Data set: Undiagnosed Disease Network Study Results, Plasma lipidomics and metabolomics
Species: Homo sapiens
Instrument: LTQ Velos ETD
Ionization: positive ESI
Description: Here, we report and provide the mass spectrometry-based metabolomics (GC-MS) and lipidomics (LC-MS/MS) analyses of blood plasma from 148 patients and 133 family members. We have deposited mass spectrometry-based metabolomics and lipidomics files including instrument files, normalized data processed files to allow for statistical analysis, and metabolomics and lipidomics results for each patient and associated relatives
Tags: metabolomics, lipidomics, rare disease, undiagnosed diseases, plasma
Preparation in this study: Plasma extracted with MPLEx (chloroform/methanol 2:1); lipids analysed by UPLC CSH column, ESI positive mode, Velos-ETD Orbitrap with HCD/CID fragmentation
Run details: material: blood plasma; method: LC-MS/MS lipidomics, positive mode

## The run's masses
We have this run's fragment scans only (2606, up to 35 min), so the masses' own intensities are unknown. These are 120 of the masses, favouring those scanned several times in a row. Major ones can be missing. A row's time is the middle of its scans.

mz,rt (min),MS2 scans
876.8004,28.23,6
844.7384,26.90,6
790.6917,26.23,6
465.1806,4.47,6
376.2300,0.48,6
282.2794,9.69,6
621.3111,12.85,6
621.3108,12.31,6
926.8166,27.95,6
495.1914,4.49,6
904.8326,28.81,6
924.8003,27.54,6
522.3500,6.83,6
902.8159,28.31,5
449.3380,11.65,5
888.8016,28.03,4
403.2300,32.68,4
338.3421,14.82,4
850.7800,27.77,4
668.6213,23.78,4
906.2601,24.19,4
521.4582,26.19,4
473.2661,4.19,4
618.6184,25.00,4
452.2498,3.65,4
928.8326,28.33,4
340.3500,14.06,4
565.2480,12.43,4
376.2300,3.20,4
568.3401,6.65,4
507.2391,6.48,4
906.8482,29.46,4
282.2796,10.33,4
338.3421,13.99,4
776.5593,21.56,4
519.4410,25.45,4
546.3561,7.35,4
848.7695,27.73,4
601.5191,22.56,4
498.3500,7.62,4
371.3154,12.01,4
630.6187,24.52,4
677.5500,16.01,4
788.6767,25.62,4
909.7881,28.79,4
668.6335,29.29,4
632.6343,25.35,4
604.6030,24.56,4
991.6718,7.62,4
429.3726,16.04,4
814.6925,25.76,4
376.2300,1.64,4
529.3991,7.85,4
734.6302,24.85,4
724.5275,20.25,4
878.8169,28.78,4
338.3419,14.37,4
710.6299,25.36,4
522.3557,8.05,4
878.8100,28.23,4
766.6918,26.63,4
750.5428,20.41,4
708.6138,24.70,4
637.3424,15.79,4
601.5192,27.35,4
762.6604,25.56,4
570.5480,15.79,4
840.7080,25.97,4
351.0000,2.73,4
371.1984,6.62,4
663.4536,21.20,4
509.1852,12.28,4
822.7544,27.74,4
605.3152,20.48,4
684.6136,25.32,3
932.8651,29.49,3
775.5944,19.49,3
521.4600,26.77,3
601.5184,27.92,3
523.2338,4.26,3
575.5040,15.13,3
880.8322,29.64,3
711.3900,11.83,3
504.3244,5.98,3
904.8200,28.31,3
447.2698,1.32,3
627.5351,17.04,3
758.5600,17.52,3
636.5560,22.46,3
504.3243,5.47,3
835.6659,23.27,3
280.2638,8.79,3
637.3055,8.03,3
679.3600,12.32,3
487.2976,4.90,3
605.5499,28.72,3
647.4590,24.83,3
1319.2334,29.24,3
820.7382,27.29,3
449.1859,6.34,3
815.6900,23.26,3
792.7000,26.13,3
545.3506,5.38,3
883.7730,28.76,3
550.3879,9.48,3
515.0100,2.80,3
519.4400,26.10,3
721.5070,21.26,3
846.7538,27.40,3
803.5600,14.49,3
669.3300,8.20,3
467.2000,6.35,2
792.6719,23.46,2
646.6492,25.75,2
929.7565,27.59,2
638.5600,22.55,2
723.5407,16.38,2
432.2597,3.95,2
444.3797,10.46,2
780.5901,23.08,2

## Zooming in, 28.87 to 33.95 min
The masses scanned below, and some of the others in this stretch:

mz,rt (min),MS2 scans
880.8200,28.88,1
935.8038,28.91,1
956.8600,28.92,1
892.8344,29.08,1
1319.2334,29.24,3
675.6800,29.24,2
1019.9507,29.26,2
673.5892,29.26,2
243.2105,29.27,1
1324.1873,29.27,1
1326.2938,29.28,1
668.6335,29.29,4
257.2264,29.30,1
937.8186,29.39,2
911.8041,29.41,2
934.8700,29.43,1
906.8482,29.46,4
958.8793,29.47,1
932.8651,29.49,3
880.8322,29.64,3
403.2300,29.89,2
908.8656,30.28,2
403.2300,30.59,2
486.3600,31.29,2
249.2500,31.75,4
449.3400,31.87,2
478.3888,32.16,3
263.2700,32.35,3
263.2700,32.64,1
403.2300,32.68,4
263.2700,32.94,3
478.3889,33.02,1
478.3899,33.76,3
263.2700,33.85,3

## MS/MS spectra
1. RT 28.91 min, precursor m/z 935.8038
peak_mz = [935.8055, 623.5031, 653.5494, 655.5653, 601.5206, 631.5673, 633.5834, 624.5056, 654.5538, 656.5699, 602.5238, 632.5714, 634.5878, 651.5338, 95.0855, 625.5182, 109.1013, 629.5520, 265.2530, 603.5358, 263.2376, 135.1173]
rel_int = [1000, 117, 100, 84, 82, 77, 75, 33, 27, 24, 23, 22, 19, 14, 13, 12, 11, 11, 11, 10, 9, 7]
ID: Ion formula probably C59H108NaO6+.
Peak assignments:
- 95.0855 C7H11+
- 109.1013 C8H13+
- 135.1173 C10H15+
- 263.2376 C18H31O+
- 265.2530 C18H33O+
- 601.5206 C39H69O4+
- 623.5031 C39H68NaO4+
- 629.5520 C41H73O4+
- 633.5834 C41H77O4+
- 651.5338 C41H72NaO4+
- 935.8055 precursor

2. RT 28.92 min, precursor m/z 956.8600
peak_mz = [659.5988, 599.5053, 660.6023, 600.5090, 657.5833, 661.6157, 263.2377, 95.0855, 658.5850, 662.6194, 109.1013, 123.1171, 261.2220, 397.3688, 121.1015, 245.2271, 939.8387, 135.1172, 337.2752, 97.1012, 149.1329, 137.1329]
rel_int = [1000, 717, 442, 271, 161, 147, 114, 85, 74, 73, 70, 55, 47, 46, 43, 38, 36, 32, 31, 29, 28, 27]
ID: Lipid: TG 58:4 (C61H110O6, [M+NH4]+). Only the total of carbons and double bonds is known.
Peak assignments:
- 95.0855 C7H11+
- 109.1013 C8H13+
- 121.1015 C9H13+
- 123.1171 C9H15+
- 261.2220 C18H29O+
- 263.2377 C18H31O+
- 397.3688 C25H49O3+
- 599.5053 C39H67O4+
- 657.5833 C43H77O4+
- 659.5988 C43H79O4+
- 661.6157 C43H81O4+

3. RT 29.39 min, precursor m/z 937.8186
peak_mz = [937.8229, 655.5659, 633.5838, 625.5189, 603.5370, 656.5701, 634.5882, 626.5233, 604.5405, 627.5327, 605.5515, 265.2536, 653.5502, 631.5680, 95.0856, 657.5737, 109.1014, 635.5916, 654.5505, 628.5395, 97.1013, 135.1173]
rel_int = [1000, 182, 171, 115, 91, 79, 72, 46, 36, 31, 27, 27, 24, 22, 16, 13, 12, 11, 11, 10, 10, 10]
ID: Ion C59H110NaO6+, likely [M+Na]+ of C59H110O6; structure open. Confidence 0.93. Class: Glycerolipids.
Peak assignments:
- 95.0856 C7H11+
- 97.1013 C7H13+
- 109.1014 C8H13+
- 135.1173 C10H15+
- 265.2536 C18H33O+
- 603.5370 C39H71O4+
- 625.5189 C39H70NaO4+
- 631.5680 C41H75O4+
- 633.5838 C41H77O4+
- 653.5502 C41H74NaO4+
- 937.8229 precursor

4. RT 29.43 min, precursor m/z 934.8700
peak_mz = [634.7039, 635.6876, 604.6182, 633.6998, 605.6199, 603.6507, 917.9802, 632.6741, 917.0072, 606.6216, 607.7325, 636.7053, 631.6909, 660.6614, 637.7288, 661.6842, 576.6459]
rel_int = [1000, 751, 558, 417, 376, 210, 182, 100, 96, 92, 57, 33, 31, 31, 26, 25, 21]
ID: Ion formula probably C59H114NO6+. The selected precursor is its M+2 isotope peak.

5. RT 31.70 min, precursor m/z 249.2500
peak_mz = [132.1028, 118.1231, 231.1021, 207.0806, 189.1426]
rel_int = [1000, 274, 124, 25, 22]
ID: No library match. No confident formula.

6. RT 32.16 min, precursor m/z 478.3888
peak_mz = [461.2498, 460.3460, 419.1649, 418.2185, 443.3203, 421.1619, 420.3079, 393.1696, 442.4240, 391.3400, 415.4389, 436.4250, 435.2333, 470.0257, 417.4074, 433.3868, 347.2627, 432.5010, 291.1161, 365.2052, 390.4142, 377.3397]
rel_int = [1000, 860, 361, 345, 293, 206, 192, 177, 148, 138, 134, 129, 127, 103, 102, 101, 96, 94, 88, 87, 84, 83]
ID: Ion formula probably C29H52NO4+. A better scan would help confirm this.

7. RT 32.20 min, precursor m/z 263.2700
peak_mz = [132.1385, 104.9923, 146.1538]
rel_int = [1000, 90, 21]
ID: Ion formula probably C14H35N2O2+. Confidence 0.74.
Peak assignments:
- 132.1385 C7H18NO+ (C7H17NO lost)

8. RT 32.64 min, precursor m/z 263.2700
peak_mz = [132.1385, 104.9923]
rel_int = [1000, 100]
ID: Ion formula probably C14H35N2O2+. Confidence 0.74.
Peak assignments:
- 132.1385 C7H18NO+ (C7H17NO lost)

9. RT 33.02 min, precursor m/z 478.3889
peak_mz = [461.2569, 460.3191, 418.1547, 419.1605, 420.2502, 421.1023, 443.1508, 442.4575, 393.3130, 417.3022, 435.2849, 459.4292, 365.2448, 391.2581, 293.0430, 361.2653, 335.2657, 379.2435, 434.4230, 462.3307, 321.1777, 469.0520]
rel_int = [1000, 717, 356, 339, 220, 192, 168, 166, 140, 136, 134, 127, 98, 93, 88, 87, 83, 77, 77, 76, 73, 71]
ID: Ion formula probably C29H52NO4+. A better scan would help confirm this.

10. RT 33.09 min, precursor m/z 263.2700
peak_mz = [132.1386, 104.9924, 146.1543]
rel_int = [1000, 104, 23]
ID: Ion formula probably C14H35N2O2+. Confidence 0.74.
Peak assignments:
- 132.1386 C7H18NO+ (C7H17NO lost)

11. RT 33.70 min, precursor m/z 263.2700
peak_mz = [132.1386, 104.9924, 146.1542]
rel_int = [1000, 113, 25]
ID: Ion formula probably C14H35N2O2+. Confidence 0.74.
Peak assignments:
- 132.1386 C7H18NO+ (C7H17NO lost)

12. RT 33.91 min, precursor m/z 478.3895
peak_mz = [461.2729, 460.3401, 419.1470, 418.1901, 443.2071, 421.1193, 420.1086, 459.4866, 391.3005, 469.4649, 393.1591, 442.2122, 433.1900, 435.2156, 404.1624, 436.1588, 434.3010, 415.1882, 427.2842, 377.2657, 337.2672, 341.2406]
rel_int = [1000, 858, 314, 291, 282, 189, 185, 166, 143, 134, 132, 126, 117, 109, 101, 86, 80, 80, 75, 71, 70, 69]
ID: Ion formula probably C29H52NO4+.

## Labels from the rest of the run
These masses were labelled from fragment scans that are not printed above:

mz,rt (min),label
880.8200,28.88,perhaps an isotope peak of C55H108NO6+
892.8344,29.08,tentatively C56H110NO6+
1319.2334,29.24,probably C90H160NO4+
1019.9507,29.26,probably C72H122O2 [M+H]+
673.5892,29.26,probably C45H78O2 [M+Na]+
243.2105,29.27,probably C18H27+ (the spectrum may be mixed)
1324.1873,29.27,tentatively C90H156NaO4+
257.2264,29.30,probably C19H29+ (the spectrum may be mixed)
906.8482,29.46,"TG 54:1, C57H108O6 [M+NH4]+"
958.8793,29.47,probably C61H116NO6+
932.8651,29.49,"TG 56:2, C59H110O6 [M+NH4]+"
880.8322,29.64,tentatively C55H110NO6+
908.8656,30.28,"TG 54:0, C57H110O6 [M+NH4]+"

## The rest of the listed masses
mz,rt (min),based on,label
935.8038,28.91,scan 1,tentatively C59H108NaO6+
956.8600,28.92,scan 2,"TG 58:4, C61H110O6 [M+NH4]+"
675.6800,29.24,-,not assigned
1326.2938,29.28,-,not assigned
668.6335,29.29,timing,probably [M+NH4]+ of the molecule that gives 673.5892 (C45H78O2)
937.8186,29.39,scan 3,probably C59H110O6 [M+Na]+
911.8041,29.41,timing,probably [M+Na]+ of the molecule that gives 906.8482 (TG 54:1)
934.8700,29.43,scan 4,perhaps an isotope peak of C59H114NO6+
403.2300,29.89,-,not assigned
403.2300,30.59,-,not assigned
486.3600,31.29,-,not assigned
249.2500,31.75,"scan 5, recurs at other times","not assigned (perhaps background, or a peak's tail)"
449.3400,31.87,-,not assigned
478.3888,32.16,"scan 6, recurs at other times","tentatively C29H52NO4+ (perhaps background, or a peak's tail)"
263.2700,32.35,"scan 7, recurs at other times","tentatively C14H35N2O2+ (perhaps background, or a peak's tail)"
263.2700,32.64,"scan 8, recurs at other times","tentatively C14H35N2O2+ (perhaps background, or a peak's tail)"
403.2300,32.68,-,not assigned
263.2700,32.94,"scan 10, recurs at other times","tentatively C14H35N2O2+ (perhaps background, or a peak's tail)"
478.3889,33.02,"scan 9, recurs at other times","tentatively C29H52NO4+ (perhaps background, or a peak's tail)"
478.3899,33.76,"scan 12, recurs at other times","tentatively C29H52NO4+ (perhaps background, or a peak's tail)"
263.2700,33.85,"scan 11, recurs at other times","tentatively C14H35N2O2+ (perhaps background, or a peak's tail)"

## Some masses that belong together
- At 29.26 min, 2 masses probably come from one molecule, C45H78O2: 673.5892 [M+Na]+ and 668.6335 [M+NH4]+.
- At 29.46 min, 2 masses probably come from one molecule, TG 54:1 (C57H108O6): 906.8482 [M+NH4]+ and 911.8041 [M+Na]+.